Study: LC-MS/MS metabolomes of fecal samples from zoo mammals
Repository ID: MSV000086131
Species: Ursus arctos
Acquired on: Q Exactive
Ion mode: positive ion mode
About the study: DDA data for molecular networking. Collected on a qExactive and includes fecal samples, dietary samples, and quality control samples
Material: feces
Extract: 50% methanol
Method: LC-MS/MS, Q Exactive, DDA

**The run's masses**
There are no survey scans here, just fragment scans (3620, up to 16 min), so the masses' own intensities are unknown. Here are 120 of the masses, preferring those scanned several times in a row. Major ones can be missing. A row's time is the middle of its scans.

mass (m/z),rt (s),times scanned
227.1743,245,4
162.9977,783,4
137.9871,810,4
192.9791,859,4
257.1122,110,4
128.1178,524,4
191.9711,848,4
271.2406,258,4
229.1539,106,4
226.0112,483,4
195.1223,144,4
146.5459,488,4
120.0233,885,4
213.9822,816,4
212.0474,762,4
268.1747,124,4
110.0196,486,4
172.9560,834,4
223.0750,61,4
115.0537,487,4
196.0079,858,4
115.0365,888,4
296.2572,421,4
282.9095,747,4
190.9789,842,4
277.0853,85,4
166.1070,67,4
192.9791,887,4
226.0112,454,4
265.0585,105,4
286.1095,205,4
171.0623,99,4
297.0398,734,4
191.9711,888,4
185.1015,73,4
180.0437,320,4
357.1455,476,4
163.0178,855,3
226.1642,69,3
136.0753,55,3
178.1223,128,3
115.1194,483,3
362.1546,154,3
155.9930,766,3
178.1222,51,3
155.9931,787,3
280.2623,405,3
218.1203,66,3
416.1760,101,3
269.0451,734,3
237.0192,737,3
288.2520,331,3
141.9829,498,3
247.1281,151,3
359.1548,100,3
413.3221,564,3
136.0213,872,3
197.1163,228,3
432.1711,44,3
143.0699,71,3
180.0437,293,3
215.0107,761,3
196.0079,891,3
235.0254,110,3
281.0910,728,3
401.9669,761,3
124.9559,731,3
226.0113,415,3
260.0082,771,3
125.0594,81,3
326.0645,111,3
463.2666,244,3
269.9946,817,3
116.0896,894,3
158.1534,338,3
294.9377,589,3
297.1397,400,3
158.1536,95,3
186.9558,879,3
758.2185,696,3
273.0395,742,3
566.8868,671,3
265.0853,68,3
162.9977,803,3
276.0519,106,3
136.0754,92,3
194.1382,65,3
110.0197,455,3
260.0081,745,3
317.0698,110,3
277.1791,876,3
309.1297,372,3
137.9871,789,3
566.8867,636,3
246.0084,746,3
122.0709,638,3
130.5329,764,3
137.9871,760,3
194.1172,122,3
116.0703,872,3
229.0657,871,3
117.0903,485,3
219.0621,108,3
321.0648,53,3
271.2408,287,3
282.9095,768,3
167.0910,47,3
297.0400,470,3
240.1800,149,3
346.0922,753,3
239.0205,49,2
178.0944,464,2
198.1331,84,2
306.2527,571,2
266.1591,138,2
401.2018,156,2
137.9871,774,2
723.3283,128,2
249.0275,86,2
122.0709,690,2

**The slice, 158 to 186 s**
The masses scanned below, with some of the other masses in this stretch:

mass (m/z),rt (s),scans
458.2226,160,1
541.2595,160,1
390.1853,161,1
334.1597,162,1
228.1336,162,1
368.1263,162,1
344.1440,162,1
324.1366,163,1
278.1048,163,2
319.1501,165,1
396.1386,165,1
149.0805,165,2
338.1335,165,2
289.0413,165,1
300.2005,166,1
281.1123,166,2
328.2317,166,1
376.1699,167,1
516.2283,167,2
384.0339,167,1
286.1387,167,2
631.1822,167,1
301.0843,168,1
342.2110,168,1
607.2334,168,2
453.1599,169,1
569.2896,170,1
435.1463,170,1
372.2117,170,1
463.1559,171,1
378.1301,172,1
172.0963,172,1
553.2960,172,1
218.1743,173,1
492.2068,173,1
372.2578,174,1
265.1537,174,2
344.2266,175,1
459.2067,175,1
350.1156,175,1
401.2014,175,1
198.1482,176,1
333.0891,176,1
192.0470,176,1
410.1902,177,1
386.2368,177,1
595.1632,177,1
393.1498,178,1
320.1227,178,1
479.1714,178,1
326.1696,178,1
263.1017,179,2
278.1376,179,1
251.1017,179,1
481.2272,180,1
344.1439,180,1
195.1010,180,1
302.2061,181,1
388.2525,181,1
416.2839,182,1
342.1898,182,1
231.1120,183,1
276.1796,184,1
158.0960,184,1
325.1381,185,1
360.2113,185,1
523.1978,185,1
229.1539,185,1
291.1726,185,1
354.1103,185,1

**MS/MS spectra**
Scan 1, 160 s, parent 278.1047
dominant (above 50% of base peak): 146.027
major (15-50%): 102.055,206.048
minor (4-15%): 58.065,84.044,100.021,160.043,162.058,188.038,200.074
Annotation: C11H20NO5S+; most likely C11H19NO5S as [M+H]+. No structure assigned. (p = 0.83). Class: Carboxylic acids and derivatives.
Peak assignments:
  m/z 58.065 C3H8N+
  m/z 84.044 C4H6NO+ loss of C7H14O4S
  m/z 100.021 C4H6NS+ loss of C7H14O5
  m/z 102.055 C4H8NO2+ loss of C7H12O3S
  m/z 146.027 C5H8NO2S+ loss of C6H12O3
  m/z 160.043 C6H10NO2S+ loss of C5H10O3
  m/z 162.058 C6H12NO2S+ loss of C5H8O3
  m/z 188.038 C7H10NO3S+ loss of C4H10O2
  m/z 200.074 C9H14NO2S+ loss of C2H6O3
  m/z 206.048 C7H12NO4S+ loss of C4H8O

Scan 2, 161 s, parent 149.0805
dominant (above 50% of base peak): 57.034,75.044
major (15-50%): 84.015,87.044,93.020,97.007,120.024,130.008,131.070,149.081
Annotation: Composition C6H13O4+; not identified further. (p = 0.99).
Peak assignments:
  m/z 57.034 C3H5O+ loss of C3H8O3
  m/z 75.044 C3H7O2+ loss of C3H6O2
  m/z 87.044 C4H7O2+ loss of C2H6O2
  m/z 131.070 C6H11O3+ loss of H2O
  m/z 149.081 precursor

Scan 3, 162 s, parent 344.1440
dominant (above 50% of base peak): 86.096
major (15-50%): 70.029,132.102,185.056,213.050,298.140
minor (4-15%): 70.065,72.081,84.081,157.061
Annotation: C14H22N3O7+; most likely C14H21N3O7 as [M+H]+. No structure assigned. A better scan would help confirm this. (p = 0.79).
Peak assignments:
  m/z 70.029 C3H4NO+
  m/z 70.065 C4H8N+
  m/z 72.081 C4H10N+
  m/z 84.081 C5H10N+
  m/z 86.096 C5H12N+
  m/z 132.102 C6H14NO2+
  m/z 157.061 C6H9N2O3+ loss of C8H13NO4
  m/z 185.056 C7H9N2O4+ loss of C7H13NO3
  m/z 213.050 C8H9N2O5+ loss of C6H13NO2
  m/z 298.140 C13H20N3O5+ loss of CH2O2

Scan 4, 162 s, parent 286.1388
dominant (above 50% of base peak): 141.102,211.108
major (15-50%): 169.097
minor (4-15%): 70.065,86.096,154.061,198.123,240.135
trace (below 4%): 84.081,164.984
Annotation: C12H20N3O5+; most likely C12H19N3O5 as [M+H]+. No structure assigned. (p = 0.97). Class: Carboxylic acids and derivatives.
Peak assignments:
  m/z 70.065 C4H8N+
  m/z 86.096 C5H12N+
  m/z 141.102 C7H13N2O+ loss of C5H7NO4
  m/z 154.061 C6H8N3O2+ loss of C6H12O3
  m/z 169.097 C8H13N2O2+ loss of C4H7NO3
  m/z 198.123 C9H16N3O2+ loss of C3H4O3
  m/z 211.108 C10H15N2O3+ loss of C2H5NO2
Chance of each structure for C12H19N3O5 [M+H]+:
  0.20 CC(C)CC1NC(=O)C(CC(=O)NCC(=O)O)NC1=O (in silico)
  0.80 none of these

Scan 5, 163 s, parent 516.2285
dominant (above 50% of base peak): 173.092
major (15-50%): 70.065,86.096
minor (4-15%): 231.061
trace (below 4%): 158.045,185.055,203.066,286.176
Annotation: Composition C21H34N5O10+; not identified further. (p = 0.98). Class: Polypeptides.
Peak assignments:
  m/z 70.065 C4H8N+
  m/z 86.096 C5H12N+
  m/z 173.092 C7H13N2O3+
  m/z 231.061 C8H11N2O6+

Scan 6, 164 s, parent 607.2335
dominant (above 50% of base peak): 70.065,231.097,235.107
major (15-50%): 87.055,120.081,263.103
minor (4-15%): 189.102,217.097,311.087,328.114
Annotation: C26H35N6O11+; most likely C26H34N6O11 as [M+H]+. No structure assigned. (p = 0.99). Class: Polypeptides.
Peak assignments:
  m/z 70.065 C4H8N+
  m/z 87.055 C3H7N2O+
  m/z 120.081 C8H10N+
  m/z 189.102 C11H13N2O+
  m/z 217.097 C12H13N2O2+
  m/z 231.097 C9H15N2O5+
  m/z 235.107 C12H15N2O3+
  m/z 263.103 C13H15N2O4+
  m/z 311.087 C13H15N2O7+
  m/z 328.114 C13H18N3O7+
Chance of each structure for C26H34N6O11 [M+H]+:
  0.22 NC(=O)CC(NC(=O)C(Cc1ccccc1)NC(=O)C(N)CC(=O)O)C(=O)N1CCCC1C(=O)NC(CC(=O)O)C(=O)O (in silico)
  0.78 none of these

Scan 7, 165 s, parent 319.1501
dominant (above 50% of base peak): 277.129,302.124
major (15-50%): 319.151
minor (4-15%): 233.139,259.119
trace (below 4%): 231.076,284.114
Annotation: Ion formula probably C14H19N6O3+. (p = 0.77).
Peak assignments:
  m/z 233.139 C12H17N4O+ loss of C2H2N2O2
  m/z 259.119 C13H15N4O2+ loss of CH4N2O
  m/z 277.129 C13H17N4O3+ loss of CH2N2
  m/z 302.124 C14H16N5O3+ loss of NH3
  m/z 319.151 precursor

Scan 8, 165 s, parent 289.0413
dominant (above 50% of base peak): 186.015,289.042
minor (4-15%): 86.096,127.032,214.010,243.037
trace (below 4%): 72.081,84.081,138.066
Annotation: Tentative formulas, best first: C9H13N4O3S2+, score 0.89; C8H9N4O8+, score 0.08. Top candidate: [M+H]+ of C9H12N4O3S2. If C9H13N4O3S2+: assigned product ions: 243.037 C8H11N4OS2+, 214.010 C7H8N3OS2+, 186.015 C6H8N3S2+, 127.032 C5H7N2S+.

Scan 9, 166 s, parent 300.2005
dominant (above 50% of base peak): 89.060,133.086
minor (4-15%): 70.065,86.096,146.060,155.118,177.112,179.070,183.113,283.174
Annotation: Best structure, with high confidence: Hexaethylene glycol, OCCOCCOCCOCCOCCOCCO (C12H26O7, [M+NH4]+). (p = 0.94). Class: Organooxygen compounds.
Peak assignments:
  m/z 89.060 C4H9O2+ from *CCOCCO
  m/z 133.086 C6H13O3+ from *CCOCCOCCO
  m/z 283.174 C12H27O7+ loss of NH3
Chance of each structure for C12H26O7 [M+NH4]+:
  0.94 Hexaethylene glycol, OCCOCCOCCOCCOCCOCCO
  0.06 none of these

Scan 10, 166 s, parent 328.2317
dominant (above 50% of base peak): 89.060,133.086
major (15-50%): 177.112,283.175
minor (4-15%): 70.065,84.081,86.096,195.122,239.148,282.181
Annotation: C14H34NO7+; most likely C14H30O7 as [M+NH4]+. No structure assigned. (p = 0.92).
Peak assignments:
  m/z 89.060 C4H9O2+
  m/z 133.086 C6H13O3+
  m/z 177.112 C8H17O4+
  m/z 195.122 C8H19O5+ loss of C6H15NO2
  m/z 239.148 C10H23O6+ loss of C4H11NO
  m/z 283.175 C12H27O7+ loss of C2H7N
Chance of each structure for C14H30O7 [M+NH4]+:
  0.48 CCOCCOCCOCCOCCOCCOCCO
  0.03 CCC(O)COCCOCCOCCOCCOCCO
  0.49 none of these

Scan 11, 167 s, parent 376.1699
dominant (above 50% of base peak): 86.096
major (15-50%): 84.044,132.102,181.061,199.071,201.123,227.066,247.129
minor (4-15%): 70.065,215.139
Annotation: C15H26N3O8+; most likely C15H25N3O8 as [M+H]+. No structure assigned. (p = 0.97).
Peak assignments:
  m/z 70.065 C4H8N+
  m/z 84.044 C4H6NO+
  m/z 86.096 C5H12N+
  m/z 132.102 C6H14NO2+
  m/z 181.061 C8H9N2O3+ loss of C7H17NO5
  m/z 199.071 C8H11N2O4+ loss of C7H15NO4
  m/z 201.123 C9H17N2O3+ loss of C6H9NO5
  m/z 215.139 C10H19N2O3+ loss of C5H7NO5
  m/z 227.066 C9H11N2O5+ loss of C6H15NO3
  m/z 247.129 C10H19N2O5+ loss of C5H7NO3
Chance of each structure for C15H25N3O8 [M+H]+:
  0.06 Glu-Asp-Ile, CCC(C)C(NC(=O)C(CC(=O)O)NC(=O)C(N)CCC(=O)O)C(=O)O
  0.04 Glu-Asp-Leu, CC(C)CC(NC(=O)C(CC(=O)O)NC(=O)C(N)CCC(=O)O)C(=O)O
  0.90 none of these

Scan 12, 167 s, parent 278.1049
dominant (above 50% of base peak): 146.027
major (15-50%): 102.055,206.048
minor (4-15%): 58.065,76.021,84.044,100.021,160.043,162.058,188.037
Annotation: C11H20NO5S+; most likely C11H19NO5S as [M+H]+. No structure assigned. (p = 0.83). Class: Carboxylic acids and derivatives.
Peak assignments:
  m/z 58.065 C3H8N+
  m/z 76.021 C2H6NS+
  m/z 84.044 C4H6NO+ loss of C7H14O4S
  m/z 100.021 C4H6NS+ loss of C7H14O5
  m/z 102.055 C4H8NO2+ loss of C7H12O3S
  m/z 146.027 C5H8NO2S+ loss of C6H12O3
  m/z 160.043 C6H10NO2S+ loss of C5H10O3
  m/z 162.058 C6H12NO2S+ loss of C5H8O3
  m/z 188.037 C7H10NO3S+ loss of C4H10O2
  m/z 206.048 C7H12NO4S+ loss of C4H8O

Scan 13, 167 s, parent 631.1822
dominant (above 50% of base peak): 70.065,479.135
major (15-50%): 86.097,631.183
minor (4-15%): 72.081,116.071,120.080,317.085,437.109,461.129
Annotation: Fragments with one fitting formula: 120.080 C8H10N+, 116.071 C5H10NO2+, 86.097 C5H12N+, 72.081 C4H10N+, 70.065 C4H8N+.

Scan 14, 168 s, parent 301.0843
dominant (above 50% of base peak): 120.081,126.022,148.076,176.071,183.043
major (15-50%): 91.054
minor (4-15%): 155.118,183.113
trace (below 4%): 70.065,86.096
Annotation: C12H17N2O5S+; most likely C12H16N2O5S as [M+H]+. No structure assigned. (p = 1.00). Class: Carboxylic acids and derivatives.
Peak assignments:
  m/z 91.054 C7H7+
  m/z 120.081 C8H10N+ loss of C4H7NO5S
  m/z 126.022 C2H8NO3S+ loss of C10H9NO2
  m/z 148.076 C9H10NO+ loss of C3H7NO4S
  m/z 155.118 C8H15N2O+ loss of C4H2O4S
  m/z 176.071 C10H10NO2+ loss of C2H7NO3S
  m/z 183.043 C4H11N2O4S+ loss of C8H6O
  m/z 183.113 C9H15N2O2+ loss of C3H2O3S
Chance of each structure for C12H16N2O5S [M+H]+:
  0.21 O=C(CNC(=O)Cc1ccccc1)NCCS(=O)(=O)O (in silico)
  0.79 none of these

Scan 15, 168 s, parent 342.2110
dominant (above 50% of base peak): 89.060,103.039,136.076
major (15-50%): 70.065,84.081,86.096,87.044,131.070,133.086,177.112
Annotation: Composition C14H32NO8+; not identified further. (p = 0.99).
Peak assignments:
  m/z 87.044 C4H7O2+
  m/z 89.060 C4H9O2+
  m/z 103.039 C4H7O3+
  m/z 131.070 C6H11O3+
  m/z 133.086 C6H13O3+
  m/z 177.112 C8H17O4+ loss of C6H15NO4

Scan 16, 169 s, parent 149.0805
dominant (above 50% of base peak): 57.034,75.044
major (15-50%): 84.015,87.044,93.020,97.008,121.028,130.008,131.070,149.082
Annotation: Composition C6H13O4+; not identified further. (p = 0.99).
Peak assignments:
  m/z 57.034 C3H5O+ loss of C3H8O3
  m/z 75.044 C3H7O2+ loss of C3H6O2
  m/z 87.044 C4H7O2+ loss of C2H6O2
  m/z 131.070 C6H11O3+ loss of H2O
  m/z 149.082 precursor

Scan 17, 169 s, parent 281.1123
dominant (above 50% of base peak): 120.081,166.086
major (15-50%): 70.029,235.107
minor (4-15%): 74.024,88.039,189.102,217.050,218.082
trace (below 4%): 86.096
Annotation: Composition C13H17N2O5+; not identified further. Possibly formed in the source. (p = 1.00).
Peak assignments:
  m/z 70.029 C3H4NO+
  m/z 74.024 C2H4NO2+
  m/z 88.039 C3H6NO2+ loss of C10H11NO3
  m/z 120.081 C8H10N+ loss of C5H7NO5
  m/z 166.086 C9H12NO2+ loss of C4H5NO3
  m/z 189.102 C11H13N2O+ loss of C2H4O4
  m/z 217.050 C12H9O4+
  m/z 218.082 C12H12NO3+ loss of CH5NO2
  m/z 235.107 C12H15N2O3+ loss of CH2O2

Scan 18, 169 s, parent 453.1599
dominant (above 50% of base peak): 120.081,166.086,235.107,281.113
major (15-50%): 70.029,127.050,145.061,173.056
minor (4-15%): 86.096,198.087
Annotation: C19H25N4O9+; most likely C19H24N4O9 as [M+H]+. No structure assigned. (p = 0.99). Class: Polypeptides.
Peak assignments:
  m/z 70.029 C3H4NO+
  m/z 86.096 C5H12N+
  m/z 120.081 C8H10N+
  m/z 127.050 C5H7N2O2+
  m/z 145.061 C5H9N2O3+
  m/z 166.086 C9H12NO2+
  m/z 173.056 C6H9N2O4+
  m/z 198.087 C8H12N3O3+
  m/z 235.107 C12H15N2O3+
  m/z 281.113 C13H17N2O5+ loss of C6H8N2O4
Chance of each structure for C19H24N4O9 [M+H]+:
  0.13 NC(CC(=O)O)C(=O)NCC(=O)NC(CC(=O)O)C(=O)NC(Cc1ccccc1)C(=O)O (in silico)
  0.03 NC(CC(=O)O)C(=O)NCC(=O)NC(CC(=O)NC(Cc1ccccc1)C(=O)O)C(=O)O (in silico)
  0.84 none of these

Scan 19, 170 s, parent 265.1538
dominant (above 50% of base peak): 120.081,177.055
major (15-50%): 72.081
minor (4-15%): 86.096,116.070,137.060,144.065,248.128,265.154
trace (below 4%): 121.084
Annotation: Composition C14H21N2O3+; not identified further. (p = 1.00). Class: Carboxylic acids and derivatives.
Peak assignments:
  m/z 72.081 C4H10N+ loss of C10H11NO3
  m/z 86.096 C5H12N+ loss of C9H9NO3
  m/z 116.070 C5H10NO2+ loss of C9H11NO
  m/z 120.081 C8H10N+ loss of C6H11NO3
  m/z 137.060 C8H9O2+ loss of C6H12N2O
  m/z 144.065 C6H10NO3+ loss of C8H11N
  m/z 177.055 C10H9O3+ loss of C4H12N2
  m/z 248.128 C14H18NO3+ loss of NH3
  m/z 265.154 precursor

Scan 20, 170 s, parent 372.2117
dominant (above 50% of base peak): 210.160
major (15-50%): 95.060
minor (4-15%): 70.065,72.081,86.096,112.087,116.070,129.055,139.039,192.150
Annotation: C17H30N3O6+; most likely C17H29N3O6 as [M+H]+. No structure assigned. (p = 0.75).
Peak assignments:
  m/z 70.065 C4H8N+
  m/z 72.081 C4H10N+
  m/z 86.096 C5H12N+
  m/z 95.060 C5H7N2+
  m/z 112.087 C5H10N3+
  m/z 116.070 C5H10NO2+
  m/z 129.055 C6H9O3+
  m/z 139.039 C7H7O3+
  m/z 192.150 C11H18N3+ loss of C6H12O6
  m/z 210.160 C11H20N3O+ loss of C6H10O5
Chance of each structure for C17H29N3O6 [M+H]+:
  0.13 CCCCCC(=O)NCCc1cncn1C1OC(CO)C(O)C(O)C1O (in silico)
  0.87 none of these

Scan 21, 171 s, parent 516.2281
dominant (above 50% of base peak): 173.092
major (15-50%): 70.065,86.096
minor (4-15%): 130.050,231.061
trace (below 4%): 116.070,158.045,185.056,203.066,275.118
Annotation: Composition C21H34N5O10+; not identified further. (p = 0.98). Class: Polypeptides.
Peak assignments:
  m/z 70.065 C4H8N+
  m/z 86.096 C5H12N+
  m/z 130.050 C5H8NO3+
  m/z 173.092 C7H13N2O3+
  m/z 231.061 C8H11N2O6+

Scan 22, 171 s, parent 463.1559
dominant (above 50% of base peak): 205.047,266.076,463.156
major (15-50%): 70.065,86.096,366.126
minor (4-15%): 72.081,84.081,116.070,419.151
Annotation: Fragments with one fitting formula: 116.070 C5H10NO2+, 86.096 C5H12N+, 84.081 C5H10N+, 72.081 C4H10N+, 70.065 C4H8N+.

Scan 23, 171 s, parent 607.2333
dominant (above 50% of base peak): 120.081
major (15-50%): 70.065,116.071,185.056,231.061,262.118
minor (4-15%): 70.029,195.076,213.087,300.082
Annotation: C26H35N6O11+; most likely C26H34N6O11 as [M+H]+. No structure assigned. (p = 0.99). Class: Polypeptides.
Peak assignments:
  m/z 70.029 C3H4NO+
  m/z 70.065 C4H8N+
  m/z 116.071 C5H10NO2+
  m/z 120.081 C8H10N+
  m/z 185.056 C7H9N2O4+
  m/z 195.076 C9H11N2O3+
  m/z 213.087 C9H13N2O4+
  m/z 231.061 C8H11N2O6+
  m/z 262.118 C13H16N3O3+
  m/z 300.082 C11H14N3O7+

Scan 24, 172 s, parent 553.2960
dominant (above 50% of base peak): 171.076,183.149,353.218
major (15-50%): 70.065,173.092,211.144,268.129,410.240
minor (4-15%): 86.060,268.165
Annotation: C25H41N6O8+; most likely C25H40N6O8 as [M+H]+. No structure assigned. (p = 0.92).
Peak assignments:
  m/z 70.065 C4H8N+
  m/z 86.060 C4H8NO+
  m/z 171.076 C7H11N2O3+
  m/z 173.092 C7H13N2O3+
  m/z 183.149 C10H19N2O+
  m/z 211.144 C11H19N2O2+
  m/z 268.129 C12H18N3O4+
  m/z 268.165 C13H22N3O3+
  m/z 410.240 C19H32N5O5+ loss of C6H9NO3

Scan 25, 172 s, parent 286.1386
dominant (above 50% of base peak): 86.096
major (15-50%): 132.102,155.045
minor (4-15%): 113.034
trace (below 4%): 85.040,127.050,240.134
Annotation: C12H20N3O5+; most likely C12H19N3O5 as [M+H]+. No structure assigned. (p = 0.93). Class: Carboxylic acids and derivatives.
Peak assignments:
  m/z 86.096 C5H12N+
  m/z 113.034 C4H5N2O2+ loss of C8H15NO3
  m/z 132.102 C6H14NO2+ loss of C6H6N2O3
  m/z 155.045 C6H7N2O3+ loss of C6H13NO2
Chance of each structure for C12H19N3O5 [M+H]+:
  0.26 CC(C)CC(NC(=O)CCC1NC(=O)NC1=O)C(=O)O
  0.74 none of these

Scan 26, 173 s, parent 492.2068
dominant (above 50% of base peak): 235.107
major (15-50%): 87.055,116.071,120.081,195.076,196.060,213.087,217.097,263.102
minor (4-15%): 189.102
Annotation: C22H30N5O8+; most likely C22H29N5O8 as [M+H]+. No structure assigned. (p = 1.00).
Peak assignments:
  m/z 87.055 C3H7N2O+
  m/z 116.071 C5H10NO2+
  m/z 120.081 C8H10N+
  m/z 189.102 C11H13N2O+
  m/z 195.076 C9H11N2O3+
  m/z 196.060 C9H10NO4+
  m/z 213.087 C9H13N2O4+
  m/z 217.097 C12H13N2O2+
  m/z 235.107 C12H15N2O3+
  m/z 263.102 C13H15N2O4+
Chance of each structure for C22H29N5O8 [M+H]+:
  0.23 NC(=O)CC(NC(=O)C(Cc1ccccc1)NC(=O)C(N)CC(=O)O)C(=O)N1CCCC1C(=O)O (in silico)
  0.77 none of these

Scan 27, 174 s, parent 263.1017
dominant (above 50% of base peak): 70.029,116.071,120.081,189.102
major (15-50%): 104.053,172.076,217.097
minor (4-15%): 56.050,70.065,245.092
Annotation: Composition C13H15N2O4+; not identified further. (p = 1.00). Class: Carboxylic acids and derivatives.
Peak assignments:
  m/z 56.050 C3H6N+
  m/z 70.029 C3H4NO+ loss of C10H11NO3
  m/z 70.065 C4H8N+ loss of C9H7NO4
  m/z 116.071 C5H10NO2+ loss of C8H5NO2
  m/z 120.081 C8H10N+ loss of C5H5NO4
  m/z 172.076 C11H10NO+ loss of C2H5NO3
  m/z 189.102 C11H13N2O+ loss of C2H2O3
  m/z 217.097 C12H13N2O2+ loss of CH2O2
  m/z 245.092 C13H13N2O3+ loss of H2O

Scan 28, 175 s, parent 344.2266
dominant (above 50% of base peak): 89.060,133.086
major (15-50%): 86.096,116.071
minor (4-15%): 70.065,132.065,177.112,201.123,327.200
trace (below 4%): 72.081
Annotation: Composition C14H34NO8+; not identified further. (p = 1.00). Class: Organooxygen compounds.
Peak assignments:
  m/z 89.060 C4H9O2+
  m/z 133.086 C6H13O3+
  m/z 177.112 C8H17O4+
  m/z 327.200 C14H31O8+ loss of NH3

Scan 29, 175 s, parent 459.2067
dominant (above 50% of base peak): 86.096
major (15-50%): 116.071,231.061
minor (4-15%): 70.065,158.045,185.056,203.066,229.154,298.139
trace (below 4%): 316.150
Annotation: C19H31N4O9+; most likely C19H30N4O9 as [M+H]+. No structure assigned. (p = 0.99). Class: Polypeptides.
Peak assignments:
  m/z 70.065 C4H8N+
  m/z 86.096 C5H12N+
  m/z 116.071 C5H10NO2+
  m/z 158.045 C6H8NO4+
  m/z 185.056 C7H9N2O4+
  m/z 203.066 C7H11N2O5+
  m/z 229.154 C11H21N2O3+
  m/z 231.061 C8H11N2O6+
  m/z 298.139 C13H20N3O5+ loss of C6H11NO4
Chance of each structure for C19H30N4O9 [M+H]+:
  0.05 CC(C)CC(NC(=O)C(CC(=O)O)NC(=O)C(N)CC(=O)O)C(=O)N1CCCC1C(=O)O (in silico)
  0.05 CCC(C)C(NC(=O)C(CC(=O)O)NC(=O)C(N)CC(=O)O)C(=O)N1CCCC1C(=O)O (in silico)
  0.90 none of these

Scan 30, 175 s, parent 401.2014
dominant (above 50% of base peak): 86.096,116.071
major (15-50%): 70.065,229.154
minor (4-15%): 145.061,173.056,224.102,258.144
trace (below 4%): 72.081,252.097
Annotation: C17H29N4O7+; most likely C17H28N4O7 as [M+H]+. No structure assigned. (p = 0.97).
Peak assignments:
  m/z 70.065 C4H8N+
  m/z 86.096 C5H12N+
  m/z 116.071 C5H10NO2+
  m/z 145.061 C5H9N2O3+
  m/z 173.056 C6H9N2O4+
  m/z 224.102 C10H14N3O3+ loss of C7H15NO4
  m/z 229.154 C11H21N2O3+ loss of C6H8N2O4
  m/z 258.144 C11H20N3O4+ loss of C6H9NO3

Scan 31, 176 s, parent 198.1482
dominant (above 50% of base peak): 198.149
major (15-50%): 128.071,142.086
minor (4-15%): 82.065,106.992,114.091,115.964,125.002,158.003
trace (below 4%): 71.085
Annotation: Composition C11H20NO2+; not identified further. (p = 0.93).
Peak assignments:
  m/z 71.085 C5H11+ loss of C6H9NO2
  m/z 82.065 C5H8N+ loss of C6H12O2
  m/z 114.091 C6H12NO+ loss of C5H8O
  m/z 128.071 C6H10NO2+ loss of C5H10
  m/z 142.086 C7H12NO2+ loss of C4H8
  m/z 198.149 precursor

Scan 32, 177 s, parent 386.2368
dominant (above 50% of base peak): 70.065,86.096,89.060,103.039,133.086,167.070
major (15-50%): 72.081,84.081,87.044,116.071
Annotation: Composition C16H36NO9+; not identified further. A better scan would help confirm this. (p = 0.96).
Peak assignments:
  m/z 87.044 C4H7O2+
  m/z 89.060 C4H9O2+
  m/z 103.039 C4H7O3+
  m/z 133.086 C6H13O3+
  m/z 167.070 C9H11O3+

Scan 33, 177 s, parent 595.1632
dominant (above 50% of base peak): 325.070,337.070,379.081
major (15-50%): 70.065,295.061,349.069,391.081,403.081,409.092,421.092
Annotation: Fragments with one fitting formula: 70.065 C4H8N+.

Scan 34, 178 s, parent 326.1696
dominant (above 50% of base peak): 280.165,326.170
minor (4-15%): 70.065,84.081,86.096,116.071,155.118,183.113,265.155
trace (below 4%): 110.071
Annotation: C15H24N3O5+; most likely C15H23N3O5 as [M+H]+. No structure assigned. (p = 0.71).
Peak assignments:
  m/z 70.065 C4H8N+
  m/z 84.081 C5H10N+
  m/z 86.096 C5H12N+
  m/z 116.071 C5H10NO2+
  m/z 155.118 C8H15N2O+ loss of C7H9NO4
  m/z 183.113 C9H15N2O2+ loss of C6H9NO3
  m/z 265.155 C14H21N2O3+ loss of CH3NO2
  m/z 280.165 C14H22N3O3+ loss of CH2O2
  m/z 326.170 precursor

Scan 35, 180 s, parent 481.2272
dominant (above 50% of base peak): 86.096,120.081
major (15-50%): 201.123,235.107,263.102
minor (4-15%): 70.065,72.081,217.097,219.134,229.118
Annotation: Composition C22H33N4O8+; not identified further. (p = 1.00). Class: Polypeptides.
Peak assignments:
  m/z 70.065 C4H8N+
  m/z 72.081 C4H10N+
  m/z 86.096 C5H12N+
  m/z 120.081 C8H10N+
  m/z 201.123 C9H17N2O3+
  m/z 217.097 C12H13N2O2+
  m/z 219.134 C9H19N2O4+
  m/z 229.118 C10H17N2O4+
  m/z 235.107 C12H15N2O3+
  m/z 263.102 C13H15N2O4+

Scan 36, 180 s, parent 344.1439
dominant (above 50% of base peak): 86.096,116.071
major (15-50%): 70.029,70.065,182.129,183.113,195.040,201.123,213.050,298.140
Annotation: Ion formula probably C14H22N3O7+. Another ion of the same compound would help confirm this. (p = 0.84).
Peak assignments:
  m/z 70.029 C3H4NO+
  m/z 70.065 C4H8N+
  m/z 86.096 C5H12N+
  m/z 116.071 C5H10NO2+
  m/z 182.129 C9H16N3O+ loss of C5H6O6
  m/z 183.113 C9H15N2O2+ loss of C5H7NO5
  m/z 195.040 C8H7N2O4+ loss of C6H15NO3
  m/z 201.123 C9H17N2O3+ loss of C5H5NO4
  m/z 213.050 C8H9N2O5+ loss of C6H13NO2
  m/z 298.140 C13H20N3O5+ loss of CH2O2

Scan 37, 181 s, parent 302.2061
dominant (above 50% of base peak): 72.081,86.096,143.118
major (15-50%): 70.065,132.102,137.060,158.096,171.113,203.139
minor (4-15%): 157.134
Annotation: C14H28N3O4+; most likely C14H27N3O4 as [M+H]+. No structure assigned. (p = 0.96).
Peak assignments:
  m/z 70.065 C4H8N+
  m/z 72.081 C4H10N+
  m/z 86.096 C5H12N+
  m/z 132.102 C6H14NO2+ loss of C8H14N2O2
  m/z 137.060 C8H9O2+
  m/z 143.118 C7H15N2O+ loss of C7H13NO3
  m/z 157.134 C8H17N2O+ loss of C6H11NO3
  m/z 158.096 C11H12N+
  m/z 171.113 C8H15N2O2+ loss of C6H13NO2
  m/z 203.139 C9H19N2O3+ loss of C5H9NO
Chance of each structure for C14H27N3O4 [M+H]+:
  0.17 Ala-Val-Ile, CCC(C)C(NC(=O)C(NC(=O)C(C)N)C(C)C)C(=O)O
  0.12 Ala-Val-Leu, CC(C)CC(NC(=O)C(NC(=O)C(C)N)C(C)C)C(=O)O
  0.71 none of these

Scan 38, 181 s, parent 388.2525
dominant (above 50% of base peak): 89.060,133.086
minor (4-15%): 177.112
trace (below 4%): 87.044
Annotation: Best structure, with high confidence: Octaethylene glycol, OCCOCCOCCOCCOCCOCCOCCOCCO (C16H34O9, [M+NH4]+). (p = 0.91). Class: Organooxygen compounds.
Peak assignments:
  m/z 89.060 C4H9O2+ from *CCOCCO
  m/z 133.086 C6H13O3+ from *CCOCCOCCO
  m/z 177.112 C8H17O4+ from *CCOCCOCCOCCO
Chance of each structure for C16H34O9 [M+NH4]+:
  0.91 Octaethylene glycol, OCCOCCOCCOCCOCCOCCOCCOCCO
  0.09 none of these

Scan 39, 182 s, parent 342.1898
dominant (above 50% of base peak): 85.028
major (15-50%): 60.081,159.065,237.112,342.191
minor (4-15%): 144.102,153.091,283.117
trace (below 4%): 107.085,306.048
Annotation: Level 3: CAR 10:3;O2 | C17H27NO6 | [M+H]+.
Peak assignments:
  m/z 60.081 C3H10N+
  m/z 85.028 C4H5O2+
  m/z 144.102 C7H14NO2+ loss of C10H14O4
  m/z 153.091 C9H13O2+ loss of C8H15NO4
  m/z 159.065 C7H11O4+ loss of C10H17NO2
  m/z 237.112 C13H17O4+ loss of C4H11NO2
  m/z 283.117 C14H19O6+ loss of C3H9N
  m/z 342.191 precursor

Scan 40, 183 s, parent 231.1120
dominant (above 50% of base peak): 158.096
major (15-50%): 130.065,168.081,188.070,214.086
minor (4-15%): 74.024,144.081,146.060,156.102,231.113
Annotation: Level 2: Tetrahydroharman-3-carboxylic acid | C13H14N2O2 | [M+H]+ | CC1NC(C(=O)O)Cc2c1[nH]c1ccccc21.
Peak assignments:
  m/z 74.024 C2H4NO2+ loss of C11H11N
  m/z 130.065 C9H8N+ indolylmethyl (quinolinium)
  m/z 144.081 C10H10N+ loss of C3H5NO2
  m/z 146.060 C9H8NO+ loss of C4H7NO
  m/z 158.096 C11H12N+ loss of C2H3NO2
  m/z 168.081 C12H10N+ loss of CH5NO2
  m/z 188.070 C11H10NO2+ loss of C2H5N
  m/z 214.086 C13H12NO2+ loss of NH3
  m/z 231.113 precursor

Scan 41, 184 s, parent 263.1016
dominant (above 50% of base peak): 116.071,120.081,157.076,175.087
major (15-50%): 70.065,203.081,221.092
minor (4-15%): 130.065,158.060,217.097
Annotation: Composition C13H15N2O4+; not identified further. (p = 0.92).
Peak assignments:
  m/z 70.065 C4H8N+ loss of C9H7NO4
  m/z 116.071 C5H10NO2+ loss of C8H5NO2
  m/z 120.081 C8H10N+ loss of C5H5NO4
  m/z 130.065 C9H8N+ loss of C4H7NO4
  m/z 157.076 C10H9N2+ loss of C3H6O4
  m/z 158.060 C10H8NO+ loss of C3H7NO3
  m/z 175.087 C10H11N2O+ loss of C3H4O3
  m/z 203.081 C11H11N2O2+ loss of C2H4O2
  m/z 217.097 C12H13N2O2+ loss of CH2O2
  m/z 221.092 C11H13N2O3+ loss of C2H2O

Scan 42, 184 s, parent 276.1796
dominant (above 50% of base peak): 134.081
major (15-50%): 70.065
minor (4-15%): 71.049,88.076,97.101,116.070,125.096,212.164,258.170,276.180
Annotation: C13H26NO5+; most likely C13H25NO5 as [M+H]+. No structure assigned. (p = 0.99).
Peak assignments:
  m/z 70.065 C4H8N+
  m/z 71.049 C4H7O+
  m/z 88.076 C4H10NO+ loss of C9H16O4
  m/z 97.101 C7H13+ loss of C6H13NO5
  m/z 116.070 C5H10NO2+ loss of C8H16O3
  m/z 125.096 C8H13O+ loss of C5H13NO4
  m/z 134.081 C5H12NO3+ loss of C8H14O2
  m/z 212.164 C12H22NO2+ loss of CH2O2 + H2O
  m/z 258.170 C13H24NO4+ loss of H2O
  m/z 276.180 precursor

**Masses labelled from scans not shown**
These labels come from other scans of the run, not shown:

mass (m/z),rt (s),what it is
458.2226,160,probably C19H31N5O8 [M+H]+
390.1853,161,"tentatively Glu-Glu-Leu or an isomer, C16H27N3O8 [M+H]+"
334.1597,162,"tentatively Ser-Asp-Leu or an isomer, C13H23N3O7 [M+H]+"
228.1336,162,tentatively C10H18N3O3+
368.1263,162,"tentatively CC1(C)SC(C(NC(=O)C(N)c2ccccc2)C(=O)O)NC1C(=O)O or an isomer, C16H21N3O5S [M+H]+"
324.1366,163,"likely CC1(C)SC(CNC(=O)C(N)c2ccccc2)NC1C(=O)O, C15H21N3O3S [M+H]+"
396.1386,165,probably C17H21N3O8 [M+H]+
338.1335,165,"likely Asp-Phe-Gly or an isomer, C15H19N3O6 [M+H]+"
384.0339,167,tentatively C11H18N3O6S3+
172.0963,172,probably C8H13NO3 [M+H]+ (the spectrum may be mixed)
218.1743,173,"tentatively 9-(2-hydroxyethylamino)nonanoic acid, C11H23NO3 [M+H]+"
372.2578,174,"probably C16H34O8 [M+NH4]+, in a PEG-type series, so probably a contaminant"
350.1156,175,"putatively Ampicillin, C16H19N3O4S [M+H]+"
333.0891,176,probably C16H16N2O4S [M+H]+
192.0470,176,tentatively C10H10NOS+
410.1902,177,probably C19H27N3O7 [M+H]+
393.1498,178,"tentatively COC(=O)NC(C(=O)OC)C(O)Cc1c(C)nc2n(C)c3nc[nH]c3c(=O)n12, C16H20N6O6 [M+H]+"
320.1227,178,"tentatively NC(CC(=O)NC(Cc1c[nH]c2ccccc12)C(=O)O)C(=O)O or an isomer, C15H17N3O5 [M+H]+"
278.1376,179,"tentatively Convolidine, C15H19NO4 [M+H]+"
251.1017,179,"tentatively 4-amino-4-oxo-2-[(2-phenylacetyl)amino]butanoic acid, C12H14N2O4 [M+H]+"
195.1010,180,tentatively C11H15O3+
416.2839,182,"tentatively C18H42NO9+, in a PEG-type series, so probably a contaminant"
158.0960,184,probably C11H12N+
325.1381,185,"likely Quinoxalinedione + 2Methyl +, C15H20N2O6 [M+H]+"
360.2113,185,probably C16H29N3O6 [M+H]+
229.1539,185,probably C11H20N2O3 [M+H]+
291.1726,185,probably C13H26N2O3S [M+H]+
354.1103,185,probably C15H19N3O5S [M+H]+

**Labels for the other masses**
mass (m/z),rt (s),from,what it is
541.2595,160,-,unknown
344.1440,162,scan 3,probably C14H21N3O7 [M+H]+
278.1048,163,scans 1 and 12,probably C11H19NO5S [M+H]+
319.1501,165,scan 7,tentatively C14H19N6O3+
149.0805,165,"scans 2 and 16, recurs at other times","C6H13O4+ (perhaps background, or a peak's tail)"
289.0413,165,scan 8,unknown
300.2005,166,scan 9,"Hexaethylene glycol, C12H26O7 [M+NH4]+, usually a lab contaminant"
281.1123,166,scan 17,C13H17N2O5+
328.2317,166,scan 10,"probably C14H30O7 [M+NH4]+, in a PEG-type series, so probably a contaminant"
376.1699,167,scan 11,probably C15H25N3O8 [M+H]+
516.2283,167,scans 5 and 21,C21H34N5O10+
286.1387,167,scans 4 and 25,probably C12H19N3O5 [M+H]+
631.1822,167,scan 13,unknown
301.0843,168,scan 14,probably C12H16N2O5S [M+H]+
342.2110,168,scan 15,C14H32NO8+
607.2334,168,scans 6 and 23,probably C26H34N6O11 [M+H]+
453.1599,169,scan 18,probably C19H24N4O9 [M+H]+
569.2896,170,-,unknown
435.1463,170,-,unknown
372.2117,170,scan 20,probably C17H29N3O6 [M+H]+
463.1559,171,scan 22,unknown
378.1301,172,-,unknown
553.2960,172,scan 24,probably C25H40N6O8 [M+H]+
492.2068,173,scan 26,probably C22H29N5O8 [M+H]+
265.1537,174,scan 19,C14H21N2O3+
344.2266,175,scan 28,C14H34NO8+
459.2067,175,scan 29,probably C19H30N4O9 [M+H]+
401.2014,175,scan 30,probably C17H28N4O7 [M+H]+
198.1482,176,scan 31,C11H20NO2+
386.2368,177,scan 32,probably C16H36NO9+
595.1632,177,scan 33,unknown
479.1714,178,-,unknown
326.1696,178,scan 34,probably C15H23N3O5 [M+H]+
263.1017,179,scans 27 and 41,C13H15N2O4+
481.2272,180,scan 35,C22H33N4O8+
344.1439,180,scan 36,tentatively C14H22N3O7+
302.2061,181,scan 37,probably C14H27N3O4 [M+H]+
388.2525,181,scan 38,"Octaethylene glycol, C16H34O9 [M+NH4]+, usually a lab contaminant"
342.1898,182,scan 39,"CAR 10:3;O2, C17H27NO6 [M+H]+"
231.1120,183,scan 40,"putatively Tetrahydroharman-3-carboxylic acid, C13H14N2O2 [M+H]+"
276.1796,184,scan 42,probably C13H25NO5 [M+H]+
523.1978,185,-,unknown